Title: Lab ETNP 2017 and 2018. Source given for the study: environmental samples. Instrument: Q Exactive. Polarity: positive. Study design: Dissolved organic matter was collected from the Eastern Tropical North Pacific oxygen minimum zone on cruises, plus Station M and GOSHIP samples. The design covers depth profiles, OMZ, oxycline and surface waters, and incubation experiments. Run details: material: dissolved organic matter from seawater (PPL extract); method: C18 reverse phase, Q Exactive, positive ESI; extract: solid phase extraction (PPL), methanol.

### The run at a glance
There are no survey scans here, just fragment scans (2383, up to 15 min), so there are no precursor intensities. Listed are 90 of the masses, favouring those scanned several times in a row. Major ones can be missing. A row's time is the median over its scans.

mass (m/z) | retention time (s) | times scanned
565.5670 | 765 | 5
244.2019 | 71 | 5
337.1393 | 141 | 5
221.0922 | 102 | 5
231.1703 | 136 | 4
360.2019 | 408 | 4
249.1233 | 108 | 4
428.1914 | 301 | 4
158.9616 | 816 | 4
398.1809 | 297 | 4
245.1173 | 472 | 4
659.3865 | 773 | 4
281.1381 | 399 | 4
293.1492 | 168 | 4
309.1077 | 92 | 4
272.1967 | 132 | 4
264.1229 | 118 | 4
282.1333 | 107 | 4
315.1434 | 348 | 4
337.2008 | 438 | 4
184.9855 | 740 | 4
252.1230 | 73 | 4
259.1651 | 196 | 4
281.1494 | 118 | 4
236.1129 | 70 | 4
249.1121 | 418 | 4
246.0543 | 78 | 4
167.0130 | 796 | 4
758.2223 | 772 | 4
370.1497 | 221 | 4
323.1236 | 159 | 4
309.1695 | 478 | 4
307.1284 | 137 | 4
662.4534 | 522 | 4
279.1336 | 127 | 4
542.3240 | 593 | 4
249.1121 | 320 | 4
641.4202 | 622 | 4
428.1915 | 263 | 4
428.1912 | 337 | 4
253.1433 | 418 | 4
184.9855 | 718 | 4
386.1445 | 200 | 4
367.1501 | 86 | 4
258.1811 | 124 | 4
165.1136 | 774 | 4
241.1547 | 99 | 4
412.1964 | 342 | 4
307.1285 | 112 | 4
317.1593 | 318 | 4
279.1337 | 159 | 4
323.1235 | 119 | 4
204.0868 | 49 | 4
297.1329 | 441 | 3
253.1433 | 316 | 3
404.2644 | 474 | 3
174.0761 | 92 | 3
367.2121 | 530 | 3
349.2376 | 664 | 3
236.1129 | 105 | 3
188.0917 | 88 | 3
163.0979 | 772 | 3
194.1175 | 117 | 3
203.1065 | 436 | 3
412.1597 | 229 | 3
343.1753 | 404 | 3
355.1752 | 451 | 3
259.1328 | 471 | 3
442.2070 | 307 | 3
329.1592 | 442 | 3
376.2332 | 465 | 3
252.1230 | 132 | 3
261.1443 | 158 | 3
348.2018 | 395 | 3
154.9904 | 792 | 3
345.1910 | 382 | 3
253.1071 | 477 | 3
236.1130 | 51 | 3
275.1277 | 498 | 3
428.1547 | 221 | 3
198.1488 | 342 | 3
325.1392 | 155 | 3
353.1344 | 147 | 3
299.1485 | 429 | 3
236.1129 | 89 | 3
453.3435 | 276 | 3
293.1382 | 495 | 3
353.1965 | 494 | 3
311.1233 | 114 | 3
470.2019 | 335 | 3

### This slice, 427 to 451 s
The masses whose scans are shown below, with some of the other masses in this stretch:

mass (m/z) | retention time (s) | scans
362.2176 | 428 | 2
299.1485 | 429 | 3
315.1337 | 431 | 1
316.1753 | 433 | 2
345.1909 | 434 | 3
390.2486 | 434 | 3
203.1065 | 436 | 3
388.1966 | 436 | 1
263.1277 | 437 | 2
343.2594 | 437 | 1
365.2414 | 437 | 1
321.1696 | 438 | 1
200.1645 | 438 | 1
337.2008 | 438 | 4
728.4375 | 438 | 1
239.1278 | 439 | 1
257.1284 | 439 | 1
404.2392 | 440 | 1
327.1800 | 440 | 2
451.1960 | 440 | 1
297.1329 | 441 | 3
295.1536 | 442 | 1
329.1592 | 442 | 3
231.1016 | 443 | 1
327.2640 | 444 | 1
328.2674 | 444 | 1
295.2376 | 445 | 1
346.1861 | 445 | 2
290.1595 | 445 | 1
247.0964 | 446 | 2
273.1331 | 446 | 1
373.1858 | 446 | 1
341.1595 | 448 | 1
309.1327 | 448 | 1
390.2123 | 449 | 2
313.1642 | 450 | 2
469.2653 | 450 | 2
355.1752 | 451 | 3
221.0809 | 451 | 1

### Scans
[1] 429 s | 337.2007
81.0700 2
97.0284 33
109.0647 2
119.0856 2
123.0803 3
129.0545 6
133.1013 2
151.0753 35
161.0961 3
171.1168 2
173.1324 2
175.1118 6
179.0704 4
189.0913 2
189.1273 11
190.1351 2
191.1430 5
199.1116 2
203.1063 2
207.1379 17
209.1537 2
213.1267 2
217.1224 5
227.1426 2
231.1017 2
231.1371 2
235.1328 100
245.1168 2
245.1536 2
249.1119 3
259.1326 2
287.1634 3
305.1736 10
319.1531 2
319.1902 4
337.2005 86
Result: The ion is C19H29O5+. Estimated probability 1.00.
Peaks: m/z 337.2005 C19H29O5+ precursor | m/z 319.1902 C19H27O4+ (loss of H2O) | m/z 305.1736 C18H25O4+ (loss of CH4O) | m/z 235.1328 C14H19O3+ | m/z 217.1224 C14H17O2+ | m/z 207.1379 C13H19O2+ | m/z 191.1430 C13H19O+ | m/z 189.1273 C13H17O+ | m/z 179.0704 C10H11O3+ | m/z 175.1118 C12H15O+ | m/z 151.0753 C9H11O2+ | m/z 129.0545 C6H9O3+ | m/z 97.0284 C5H5O2+

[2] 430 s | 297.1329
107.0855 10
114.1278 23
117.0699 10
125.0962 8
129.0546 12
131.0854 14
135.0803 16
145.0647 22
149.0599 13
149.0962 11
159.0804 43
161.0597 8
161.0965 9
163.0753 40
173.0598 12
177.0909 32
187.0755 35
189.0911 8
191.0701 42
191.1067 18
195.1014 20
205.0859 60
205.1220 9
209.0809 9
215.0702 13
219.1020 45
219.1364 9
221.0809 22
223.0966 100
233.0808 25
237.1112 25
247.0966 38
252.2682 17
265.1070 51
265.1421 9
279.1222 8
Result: Likely formula C15H20O6 ([M+H]+, ion C15H21O6+). Estimated probability 0.87.
Peaks: m/z 279.1222 C15H19O5+ (loss of H2O) | m/z 265.1070 C14H17O5+ (loss of CH4O) | m/z 247.0966 C14H15O4+ | m/z 237.1112 C13H17O4+ (loss of C2H4O2) | m/z 233.0808 C13H13O4+ | m/z 223.0966 C12H15O4+ (loss of C3H6O2) | m/z 221.0809 C12H13O4+ (loss of C3H8O2) | m/z 219.1020 C13H15O3+ (loss of C2H6O3) | m/z 215.0702 C13H11O3+ | m/z 209.0809 C11H13O4+ (loss of C4H8O2) | m/z 205.1220 C13H17O2+ (loss of C2H4O4) | m/z 205.0859 C12H13O3+ (loss of C3H8O3) | m/z 195.1014 C11H15O3+ | m/z 191.1067 C12H15O2+ | m/z 191.0701 C11H11O3+ | m/z 189.0911 C12H13O2+ | m/z 187.0755 C12H11O2+ | m/z 177.0909 C11H13O2+ | m/z 163.0753 C10H11O2+ | m/z 161.0965 C11H13O+ | m/z 161.0597 C10H9O2+ | m/z 159.0804 C11H11O+ | m/z 149.0962 C10H13O+ | m/z 149.0599 C9H9O2+ | m/z 145.0647 C10H9O+ | m/z 135.0803 C9H11O+ | m/z 131.0854 C10H11+ | m/z 129.0546 C6H9O3+ | m/z 125.0962 C8H13O+ | m/z 117.0699 C9H9+ | m/z 107.0855 C8H11+

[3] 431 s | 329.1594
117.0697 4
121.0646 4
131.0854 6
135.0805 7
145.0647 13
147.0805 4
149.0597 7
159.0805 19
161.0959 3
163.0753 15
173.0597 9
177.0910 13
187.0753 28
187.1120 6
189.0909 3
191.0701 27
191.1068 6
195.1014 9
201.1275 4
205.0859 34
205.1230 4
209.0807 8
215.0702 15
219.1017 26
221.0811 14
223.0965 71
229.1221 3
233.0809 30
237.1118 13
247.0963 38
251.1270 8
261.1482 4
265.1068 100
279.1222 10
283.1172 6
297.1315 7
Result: Likely formula C16H24O7 ([M+H]+, ion C16H25O7+). Estimated probability 0.96.
Peaks: m/z 283.1172 C14H19O6+ (loss of C2H6O) | m/z 279.1222 C15H19O5+ | m/z 265.1068 C14H17O5+ | m/z 251.1270 C14H19O4+ (loss of C2H6O3) | m/z 247.0963 C14H15O4+ | m/z 237.1118 C13H17O4+ (loss of C3H8O3) | m/z 233.0809 C13H13O4+ | m/z 223.0965 C12H15O4+ | m/z 219.1017 C13H15O3+ | m/z 215.0702 C13H11O3+ | m/z 209.0807 C11H13O4+ | m/z 195.1014 C11H15O3+ | m/z 191.1068 C12H15O2+ | m/z 187.1120 C13H15O+ | m/z 177.0910 C11H13O2+ | m/z 173.0597 C11H9O2+ | m/z 163.0753 C10H11O2+ | m/z 159.0805 C11H11O+ | m/z 149.0597 C9H9O2+ | m/z 147.0805 C10H11O+ | m/z 145.0647 C10H9O+ | m/z 135.0805 C9H11O+ | m/z 131.0854 C10H11+

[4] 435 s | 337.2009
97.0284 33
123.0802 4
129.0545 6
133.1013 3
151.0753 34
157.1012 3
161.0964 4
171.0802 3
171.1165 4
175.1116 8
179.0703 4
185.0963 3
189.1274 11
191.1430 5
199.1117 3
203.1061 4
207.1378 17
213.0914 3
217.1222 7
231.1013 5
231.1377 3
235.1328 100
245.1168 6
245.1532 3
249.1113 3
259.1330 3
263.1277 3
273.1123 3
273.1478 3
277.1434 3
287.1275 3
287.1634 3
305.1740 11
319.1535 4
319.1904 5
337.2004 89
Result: The ion is C19H29O5+. Estimated probability 1.00.
Peaks: m/z 337.2004 C19H29O5+ precursor | m/z 319.1904 C19H27O4+ (loss of H2O) | m/z 305.1740 C18H25O4+ (loss of CH4O) | m/z 235.1328 C14H19O3+ | m/z 217.1222 C14H17O2+ | m/z 207.1378 C13H19O2+ | m/z 191.1430 C13H19O+ | m/z 189.1274 C13H17O+ | m/z 179.0703 C10H11O3+ | m/z 175.1116 C12H15O+ | m/z 151.0753 C9H11O2+ | m/z 129.0545 C6H9O3+ | m/z 97.0284 C5H5O2+

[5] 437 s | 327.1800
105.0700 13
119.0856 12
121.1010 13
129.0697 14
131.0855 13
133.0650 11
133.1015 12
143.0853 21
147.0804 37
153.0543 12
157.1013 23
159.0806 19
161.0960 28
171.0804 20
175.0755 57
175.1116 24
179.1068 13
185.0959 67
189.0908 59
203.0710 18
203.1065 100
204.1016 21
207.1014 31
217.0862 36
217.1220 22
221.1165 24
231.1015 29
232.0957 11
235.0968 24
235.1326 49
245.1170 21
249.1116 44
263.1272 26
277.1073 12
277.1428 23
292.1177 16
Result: Likely formula C17H26O6 ([M+H]+, ion C17H27O6+). Estimated probability 0.94.
Peaks: m/z 277.1428 C16H21O4+ | m/z 263.1272 C15H19O4+ | m/z 249.1116 C14H17O4+ | m/z 245.1170 C15H17O3+ | m/z 235.1326 C14H19O3+ (loss of C3H8O3) | m/z 231.1015 C14H15O3+ | m/z 221.1165 C13H17O3+ | m/z 217.1220 C14H17O2+ | m/z 207.1014 C12H15O3+ | m/z 179.1068 C11H15O2+ | m/z 175.1116 C12H15O+ | m/z 175.0755 C11H11O2+ | m/z 171.0804 C12H11O+ | m/z 161.0960 C11H13O+ | m/z 159.0806 C11H11O+ | m/z 157.1013 C12H13+ | m/z 153.0543 C8H9O3+ | m/z 147.0804 C10H11O+ | m/z 143.0853 C11H11+ | m/z 133.1015 C10H13+ | m/z 133.0650 C9H9O+ | m/z 131.0855 C10H11+ | m/z 129.0697 C10H9+ | m/z 121.1010 C9H13+ | m/z 119.0856 C9H11+ | m/z 105.0700 C8H9+

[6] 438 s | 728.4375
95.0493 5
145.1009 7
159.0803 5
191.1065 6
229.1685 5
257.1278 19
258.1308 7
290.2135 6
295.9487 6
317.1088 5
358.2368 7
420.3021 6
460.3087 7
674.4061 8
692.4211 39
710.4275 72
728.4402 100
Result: Best ion formula, uncertain: C41H62NO10+. Estimated probability 0.63.
Peaks: m/z 728.4402 C41H62NO10+ precursor | m/z 710.4275 C41H60NO9+ (loss of H2O) | m/z 674.4061 C41H56NO7+ (loss of 3 H2O) | m/z 358.2368 C22H32NO3+ | m/z 191.1065 C12H15O2+ | m/z 159.0803 C11H11O+ | m/z 145.1009 C11H13+ | m/z 95.0493 C6H7O+

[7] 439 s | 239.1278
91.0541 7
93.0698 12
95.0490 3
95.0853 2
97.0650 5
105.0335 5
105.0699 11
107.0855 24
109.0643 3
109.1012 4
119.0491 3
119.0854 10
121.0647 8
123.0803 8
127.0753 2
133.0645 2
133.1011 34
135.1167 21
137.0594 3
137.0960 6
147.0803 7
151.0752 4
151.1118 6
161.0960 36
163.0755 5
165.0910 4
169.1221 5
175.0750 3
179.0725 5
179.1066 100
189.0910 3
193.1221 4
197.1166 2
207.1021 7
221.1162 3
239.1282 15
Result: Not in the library, but it fragments like Loliolide (CC1(C)CC(O)CC2(C)OC(=O)C=C12) offset by +42.0106 = +C2H2O. Likely C13H18O4, observed as [M+H]+. Probably an acetyl group added; the site is not known. Treat the relationship as a lead only.
Peaks: m/z 239.1282 C13H19O4+ precursor | m/z 221.1162 C13H17O3+ (loss of H2O) | m/z 197.1166 C11H17O3+ (loss of C2H2O) | m/z 193.1221 C12H17O2+ (loss of CH2O2) | m/z 179.1066 C11H15O2+ (loss of C2H4O2) | m/z 169.1221 C10H17O2+ (loss of C3H2O2) | m/z 165.0910 C10H13O2+ (loss of C3H6O2) | m/z 163.0755 C10H11O2+ (loss of C3H8O2) | m/z 161.0960 C11H13O+ (loss of C2H6O3) | m/z 151.1118 C10H15O+ (loss of C3H4O3) | m/z 151.0752 C9H11O2+ (loss of C4H8O2) | m/z 147.0803 C10H11O+ (loss of C3H8O3) | m/z 137.0960 C9H13O+ | m/z 137.0594 C8H9O2+ | m/z 135.1167 C10H15+ | m/z 133.1011 C10H13+ | m/z 133.0645 C9H9O+ | m/z 123.0803 C8H11O+ | m/z 121.0647 C8H9O+ | m/z 119.0854 C9H11+ | m/z 119.0491 C8H7O+ | m/z 109.1012 C8H13+ | m/z 109.0643 C7H9O+ | m/z 107.0855 C8H11+ | m/z 105.0699 C8H9+ | m/z 95.0853 C7H11+ | m/z 95.0490 C6H7O+ | m/z 93.0698 C7H9+ | m/z 91.0541 C7H7+

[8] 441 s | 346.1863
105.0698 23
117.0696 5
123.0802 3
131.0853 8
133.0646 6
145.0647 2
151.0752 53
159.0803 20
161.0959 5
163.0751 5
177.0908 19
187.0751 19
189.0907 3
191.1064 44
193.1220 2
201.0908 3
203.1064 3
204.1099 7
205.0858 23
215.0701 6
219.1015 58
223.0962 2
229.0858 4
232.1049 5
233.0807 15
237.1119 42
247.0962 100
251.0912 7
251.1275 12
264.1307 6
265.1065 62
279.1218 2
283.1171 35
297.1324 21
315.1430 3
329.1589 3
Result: Elutes with scan 3, and the two masses fit one molecule, C16H24O7, as [M+H]+ there and [M+NH4]+ here. So this ion is probably C16H28NO7+.
Peaks: m/z 297.1324 C15H21O6+ | m/z 283.1171 C14H19O6+ | m/z 265.1065 C14H17O5+ | m/z 251.1275 C14H19O4+ | m/z 251.0912 C13H15O5+ | m/z 247.0962 C14H15O4+ | m/z 237.1119 C13H17O4+ | m/z 233.0807 C13H13O4+ | m/z 229.0858 C14H13O3+ | m/z 219.1015 C13H15O3+ | m/z 215.0701 C13H11O3+ | m/z 187.0751 C12H11O2+ | m/z 177.0908 C11H13O2+ | m/z 163.0751 C10H11O2+ | m/z 161.0959 C11H13O+ | m/z 159.0803 C11H11O+ | m/z 151.0752 C9H11O2+ | m/z 133.0646 C9H9O+ | m/z 131.0853 C10H11+ | m/z 117.0696 C9H9+ | m/z 105.0698 C8H9+

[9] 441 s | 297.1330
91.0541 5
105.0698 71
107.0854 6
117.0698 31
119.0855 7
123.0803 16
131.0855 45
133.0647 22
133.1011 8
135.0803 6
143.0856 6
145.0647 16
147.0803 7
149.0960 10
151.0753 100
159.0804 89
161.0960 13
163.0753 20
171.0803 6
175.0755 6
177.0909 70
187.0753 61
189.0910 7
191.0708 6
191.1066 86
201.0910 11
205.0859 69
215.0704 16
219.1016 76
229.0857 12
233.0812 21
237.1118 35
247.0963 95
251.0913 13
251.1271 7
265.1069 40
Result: The ion is C15H21O6+. Estimated probability 1.00.
Peaks: m/z 265.1069 C14H17O5+ (loss of CH4O) | m/z 251.1271 C14H19O4+ (loss of CH2O2) | m/z 251.0913 C13H15O5+ (loss of C2H6O) | m/z 247.0963 C14H15O4+ | m/z 237.1118 C13H17O4+ (loss of C2H4O2) | m/z 233.0812 C13H13O4+ | m/z 229.0857 C14H13O3+ | m/z 219.1016 C13H15O3+ (loss of C2H6O3) | m/z 215.0704 C13H11O3+ | m/z 205.0859 C12H13O3+ (loss of C3H8O3) | m/z 201.0910 C13H13O2+ | m/z 191.1066 C12H15O2+ | m/z 191.0708 C11H11O3+ | m/z 189.0910 C12H13O2+ | m/z 187.0753 C12H11O2+ | m/z 177.0909 C11H13O2+ | m/z 175.0755 C11H11O2+ | m/z 171.0803 C12H11O+ | m/z 163.0753 C10H11O2+ | m/z 161.0960 C11H13O+ | m/z 159.0804 C11H11O+ | m/z 151.0753 C9H11O2+ | m/z 149.0960 C10H13O+ | m/z 147.0803 C10H11O+ | m/z 145.0647 C10H9O+ | m/z 143.0856 C11H11+ | m/z 135.0803 C9H11O+ | m/z 133.1011 C10H13+ | m/z 133.0647 C9H9O+ | m/z 131.0855 C10H11+ | m/z 123.0803 C8H11O+ | m/z 119.0855 C9H11+ | m/z 117.0698 C9H9+ | m/z 107.0854 C8H11+ | m/z 105.0698 C8H9+ | m/z 91.0541 C7H7+

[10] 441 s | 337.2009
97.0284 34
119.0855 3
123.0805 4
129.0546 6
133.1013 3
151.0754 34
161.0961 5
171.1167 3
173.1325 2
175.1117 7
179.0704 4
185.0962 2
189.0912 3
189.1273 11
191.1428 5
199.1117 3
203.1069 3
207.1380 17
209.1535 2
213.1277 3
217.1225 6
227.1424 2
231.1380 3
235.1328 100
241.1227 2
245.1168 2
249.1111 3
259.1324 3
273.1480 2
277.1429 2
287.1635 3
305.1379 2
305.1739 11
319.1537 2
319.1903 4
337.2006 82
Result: The ion is C19H29O5+. Estimated probability 1.00.
Peaks: m/z 337.2006 C19H29O5+ precursor | m/z 319.1903 C19H27O4+ (loss of H2O) | m/z 305.1739 C18H25O4+ (loss of CH4O) | m/z 235.1328 C14H19O3+ | m/z 217.1225 C14H17O2+ | m/z 207.1380 C13H19O2+ | m/z 191.1428 C13H19O+ | m/z 189.1273 C13H17O+ | m/z 179.0704 C10H11O3+ | m/z 175.1117 C12H15O+ | m/z 161.0961 C11H13O+ | m/z 151.0754 C9H11O2+ | m/z 129.0546 C6H9O3+ | m/z 97.0284 C5H5O2+

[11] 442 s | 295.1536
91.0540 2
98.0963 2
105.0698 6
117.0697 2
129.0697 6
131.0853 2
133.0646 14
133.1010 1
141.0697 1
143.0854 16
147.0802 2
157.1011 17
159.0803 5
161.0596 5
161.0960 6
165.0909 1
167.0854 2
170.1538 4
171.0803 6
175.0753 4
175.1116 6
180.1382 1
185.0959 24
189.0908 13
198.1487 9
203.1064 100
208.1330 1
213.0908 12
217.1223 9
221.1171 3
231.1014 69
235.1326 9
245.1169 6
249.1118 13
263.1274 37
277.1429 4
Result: The ion is C16H23O5+. Estimated probability 1.00.
Peaks: m/z 263.1274 C15H19O4+ (loss of CH4O) | m/z 249.1118 C14H17O4+ (loss of C2H6O) | m/z 245.1169 C15H17O3+ | m/z 235.1326 C14H19O3+ (loss of C2H4O2) | m/z 231.1014 C14H15O3+ | m/z 217.1223 C14H17O2+ (loss of C2H6O3) | m/z 213.0908 C14H13O2+ | m/z 203.1064 C13H15O2+ (loss of C3H8O3) | m/z 189.0908 C12H13O2+ | m/z 185.0959 C13H13O+ | m/z 175.1116 C12H15O+ | m/z 161.0960 C11H13O+ | m/z 161.0596 C10H9O2+ | m/z 159.0803 C11H11O+ | m/z 157.1011 C12H13+ | m/z 143.0854 C11H11+ | m/z 133.0646 C9H9O+ | m/z 129.0697 C10H9+ | m/z 105.0698 C8H9+

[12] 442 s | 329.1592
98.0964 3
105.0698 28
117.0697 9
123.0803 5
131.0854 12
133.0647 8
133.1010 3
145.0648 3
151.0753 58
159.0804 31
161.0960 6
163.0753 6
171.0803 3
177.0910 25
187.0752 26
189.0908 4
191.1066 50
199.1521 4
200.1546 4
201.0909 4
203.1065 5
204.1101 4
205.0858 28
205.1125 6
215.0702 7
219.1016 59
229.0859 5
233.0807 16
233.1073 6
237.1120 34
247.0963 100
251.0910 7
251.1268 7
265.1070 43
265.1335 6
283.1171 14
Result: Likely formula C16H24O7 ([M+H]+, ion C16H25O7+). Estimated probability 0.98.
Peaks: m/z 283.1171 C14H19O6+ (loss of C2H6O) | m/z 265.1070 C14H17O5+ | m/z 251.1268 C14H19O4+ (loss of C2H6O3) | m/z 251.0910 C13H15O5+ | m/z 247.0963 C14H15O4+ | m/z 237.1120 C13H17O4+ (loss of C3H8O3) | m/z 233.0807 C13H13O4+ | m/z 229.0859 C14H13O3+ | m/z 219.1016 C13H15O3+ | m/z 215.0702 C13H11O3+ | m/z 203.1065 C13H15O2+ | m/z 201.0909 C13H13O2+ | m/z 191.1066 C12H15O2+ | m/z 177.0910 C11H13O2+ | m/z 163.0753 C10H11O2+ | m/z 161.0960 C11H13O+ | m/z 159.0804 C11H11O+ | m/z 151.0753 C9H11O2+ | m/z 133.0647 C9H9O+ | m/z 131.0854 C10H11+ | m/z 123.0803 C8H11O+ | m/z 117.0697 C9H9+ | m/z 105.0698 C8H9+

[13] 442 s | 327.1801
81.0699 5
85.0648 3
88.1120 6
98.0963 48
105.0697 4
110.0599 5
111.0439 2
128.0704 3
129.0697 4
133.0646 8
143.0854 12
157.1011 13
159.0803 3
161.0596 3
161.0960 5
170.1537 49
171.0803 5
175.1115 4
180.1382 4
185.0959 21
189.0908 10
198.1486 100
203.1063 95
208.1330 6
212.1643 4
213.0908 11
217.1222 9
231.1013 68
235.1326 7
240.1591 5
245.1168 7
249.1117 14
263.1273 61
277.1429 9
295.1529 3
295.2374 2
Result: Best ion formula, uncertain: C17H27O6+. Some main peaks are unassigned, so the spectrum may be mixed.

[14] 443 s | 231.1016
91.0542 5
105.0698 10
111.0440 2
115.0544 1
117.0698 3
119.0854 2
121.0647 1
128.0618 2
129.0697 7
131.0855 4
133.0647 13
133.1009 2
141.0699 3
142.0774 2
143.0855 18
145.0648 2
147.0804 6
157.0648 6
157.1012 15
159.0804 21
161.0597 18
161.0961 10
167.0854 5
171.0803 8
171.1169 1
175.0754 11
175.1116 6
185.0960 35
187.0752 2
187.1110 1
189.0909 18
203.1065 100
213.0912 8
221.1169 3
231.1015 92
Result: The ion is C14H15O3+. Estimated probability 1.00.
Peaks: m/z 231.1015 C14H15O3+ precursor | m/z 213.0912 C14H13O2+ (loss of H2O) | m/z 203.1065 C13H15O2+ (loss of CO) | m/z 189.0909 C12H13O2+ (loss of C2H2O) | m/z 185.0960 C13H13O+ (loss of CH2O2) | m/z 175.1116 C12H15O+ (loss of C2O2) | m/z 175.0754 C11H11O2+ (loss of C3H4O) | m/z 171.0803 C12H11O+ (loss of C2H4O2) | m/z 167.0854 C13H11+ (loss of CH2O2 + H2O) | m/z 161.0961 C11H13O+ (loss of C3H2O2) | m/z 161.0597 C10H9O2+ (loss of C4H6O) | m/z 159.0804 C11H11O+ (loss of C3H4O2) | m/z 157.1012 C12H13+ (loss of C2H2O3) | m/z 157.0648 C11H9O+ (loss of C3H6O2) | m/z 147.0804 C10H11O+ (loss of C4H4O2) | m/z 143.0855 C11H11+ (loss of C3H4O3) | m/z 133.0647 C9H9O+ (loss of C5H6O2) | m/z 131.0855 C10H11+ | m/z 129.0697 C10H9+ | m/z 105.0698 C8H9+ | m/z 91.0542 C7H7+

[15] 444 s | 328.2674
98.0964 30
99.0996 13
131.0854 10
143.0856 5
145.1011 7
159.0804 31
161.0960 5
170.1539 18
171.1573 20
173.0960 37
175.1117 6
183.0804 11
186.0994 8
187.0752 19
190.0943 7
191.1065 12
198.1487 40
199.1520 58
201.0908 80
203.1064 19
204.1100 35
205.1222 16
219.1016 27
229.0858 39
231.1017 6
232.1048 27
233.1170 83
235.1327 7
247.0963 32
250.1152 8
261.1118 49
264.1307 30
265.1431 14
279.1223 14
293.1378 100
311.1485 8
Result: Low-mass fragments fit 170.1539 C10H20NO+, 98.0964 C6H12N+. Formula: undetermined. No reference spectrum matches.

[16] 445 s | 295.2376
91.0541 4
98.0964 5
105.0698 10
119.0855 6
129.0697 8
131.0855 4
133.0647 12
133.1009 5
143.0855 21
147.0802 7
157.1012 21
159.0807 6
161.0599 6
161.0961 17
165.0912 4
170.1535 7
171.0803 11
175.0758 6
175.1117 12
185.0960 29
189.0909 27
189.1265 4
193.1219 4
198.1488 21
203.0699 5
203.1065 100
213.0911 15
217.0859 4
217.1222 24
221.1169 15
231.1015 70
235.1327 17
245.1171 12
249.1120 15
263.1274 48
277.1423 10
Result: Best ion formula, uncertain: C17H31N2O2+. This scan alone may not settle the call. Some main peaks are unassigned, so the spectrum may be mixed.

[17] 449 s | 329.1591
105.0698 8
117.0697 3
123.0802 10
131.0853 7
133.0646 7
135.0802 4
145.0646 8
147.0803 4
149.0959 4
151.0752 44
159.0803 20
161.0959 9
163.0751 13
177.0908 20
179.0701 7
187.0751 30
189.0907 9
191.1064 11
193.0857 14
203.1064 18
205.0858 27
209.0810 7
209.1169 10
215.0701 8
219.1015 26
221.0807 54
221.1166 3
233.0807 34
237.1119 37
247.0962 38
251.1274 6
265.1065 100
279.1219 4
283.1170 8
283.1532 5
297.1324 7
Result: Likely formula C16H24O7 ([M+H]+, ion C16H25O7+). Estimated probability 0.99.
Peaks: m/z 297.1324 C15H21O6+ (loss of CH4O) | m/z 283.1532 C15H23O5+ (loss of CH2O2) | m/z 283.1170 C14H19O6+ (loss of C2H6O) | m/z 279.1219 C15H19O5+ | m/z 265.1065 C14H17O5+ | m/z 251.1274 C14H19O4+ (loss of C2H6O3) | m/z 247.0962 C14H15O4+ | m/z 237.1119 C13H17O4+ (loss of C3H8O3) | m/z 233.0807 C13H13O4+ | m/z 219.1015 C13H15O3+ | m/z 215.0701 C13H11O3+ | m/z 209.1169 C12H17O3+ | m/z 209.0810 C11H13O4+ | m/z 203.1064 C13H15O2+ | m/z 193.0857 C11H13O3+ | m/z 191.1064 C12H15O2+ | m/z 179.0701 C10H11O3+ | m/z 177.0908 C11H13O2+ | m/z 163.0751 C10H11O2+ | m/z 161.0959 C11H13O+ | m/z 159.0803 C11H11O+ | m/z 151.0752 C9H11O2+ | m/z 149.0959 C10H13O+ | m/z 145.0646 C10H9O+ | m/z 135.0802 C9H11O+ | m/z 133.0646 C9H9O+ | m/z 131.0853 C10H11+ | m/z 123.0802 C8H11O+ | m/z 105.0698 C8H9+

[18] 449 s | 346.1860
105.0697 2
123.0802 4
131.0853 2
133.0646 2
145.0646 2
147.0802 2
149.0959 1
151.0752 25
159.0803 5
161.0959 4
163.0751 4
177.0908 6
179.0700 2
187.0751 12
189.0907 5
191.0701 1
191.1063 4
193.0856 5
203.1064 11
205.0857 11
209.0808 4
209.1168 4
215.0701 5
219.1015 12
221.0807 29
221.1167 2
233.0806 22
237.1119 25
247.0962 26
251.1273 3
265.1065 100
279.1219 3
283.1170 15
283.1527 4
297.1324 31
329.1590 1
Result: This mass peaks at the same time as that of scan 3, and together they fit one molecule, C16H24O7, as [M+H]+ there and [M+NH4]+ here. That would make the ion C16H28NO7+.
Peaks: m/z 297.1324 C15H21O6+ | m/z 283.1170 C14H19O6+ | m/z 265.1065 C14H17O5+ | m/z 247.0962 C14H15O4+ | m/z 237.1119 C13H17O4+ | m/z 233.0806 C13H13O4+ | m/z 219.1015 C13H15O3+ | m/z 215.0701 C13H11O3+ | m/z 203.1064 C13H15O2+ | m/z 189.0907 C12H13O2+ | m/z 187.0751 C12H11O2+ | m/z 177.0908 C11H13O2+ | m/z 159.0803 C11H11O+ | m/z 151.0752 C9H11O2+

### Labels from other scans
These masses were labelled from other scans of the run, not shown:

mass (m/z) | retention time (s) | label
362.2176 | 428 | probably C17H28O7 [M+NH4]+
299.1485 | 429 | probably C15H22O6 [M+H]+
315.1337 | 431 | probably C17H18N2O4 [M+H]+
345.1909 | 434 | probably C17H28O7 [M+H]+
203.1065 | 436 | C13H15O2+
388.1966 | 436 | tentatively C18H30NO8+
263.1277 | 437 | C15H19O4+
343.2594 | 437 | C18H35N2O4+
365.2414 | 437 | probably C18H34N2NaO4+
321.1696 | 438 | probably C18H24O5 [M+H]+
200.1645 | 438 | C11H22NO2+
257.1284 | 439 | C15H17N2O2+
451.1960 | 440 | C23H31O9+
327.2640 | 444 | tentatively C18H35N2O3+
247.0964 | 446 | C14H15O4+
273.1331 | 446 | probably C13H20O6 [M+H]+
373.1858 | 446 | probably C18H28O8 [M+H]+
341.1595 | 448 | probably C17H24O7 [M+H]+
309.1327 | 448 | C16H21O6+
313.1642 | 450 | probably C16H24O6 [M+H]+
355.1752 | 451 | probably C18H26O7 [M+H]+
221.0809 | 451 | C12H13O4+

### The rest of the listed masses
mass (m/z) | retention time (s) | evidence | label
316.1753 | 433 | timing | probably [M+NH4]+ of the molecule that gives 299.1485 (C15H22O6)
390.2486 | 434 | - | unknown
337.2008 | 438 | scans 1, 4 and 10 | C19H29O5+
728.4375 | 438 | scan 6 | tentatively C41H62NO10+
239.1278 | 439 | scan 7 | probably C13H18O4 [M+H]+
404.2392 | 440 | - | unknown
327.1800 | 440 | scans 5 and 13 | probably C17H26O6 [M+H]+
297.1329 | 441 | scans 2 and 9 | probably C15H20O6 [M+H]+
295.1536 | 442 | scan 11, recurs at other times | C16H23O5+ (perhaps background, or a peak's tail)
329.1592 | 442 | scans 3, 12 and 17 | probably C16H24O7 [M+H]+
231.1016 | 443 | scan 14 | C14H15O3+
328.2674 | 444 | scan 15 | unknown
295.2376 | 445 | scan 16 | tentatively C17H31N2O2+ (the spectrum may be mixed)
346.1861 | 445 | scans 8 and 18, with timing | probably [M+NH4]+ of the molecule that gives 329.1592 (C16H24O7)
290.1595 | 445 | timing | probably [M+NH4]+ of the molecule that gives 273.1331 (C13H20O6)
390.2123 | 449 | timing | probably [M+NH4]+ of the molecule that gives 373.1858 (C18H28O8)
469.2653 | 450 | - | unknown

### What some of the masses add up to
- At 429 s, 2 masses probably come from one molecule, C15H22O6: 299.1485 [M+H]+ and 316.1753 [M+NH4]+.
- At 442 s, 2 masses probably come from one molecule, C16H24O7: 329.1592 [M+H]+ and 346.1861 [M+NH4]+.
- At 446 s, 2 masses probably come from one molecule, C13H20O6: 273.1331 [M+H]+ and 290.1595 [M+NH4]+.
- At 446 s, 2 masses probably come from one molecule, C18H28O8: 373.1858 [M+H]+ and 390.2123 [M+NH4]+.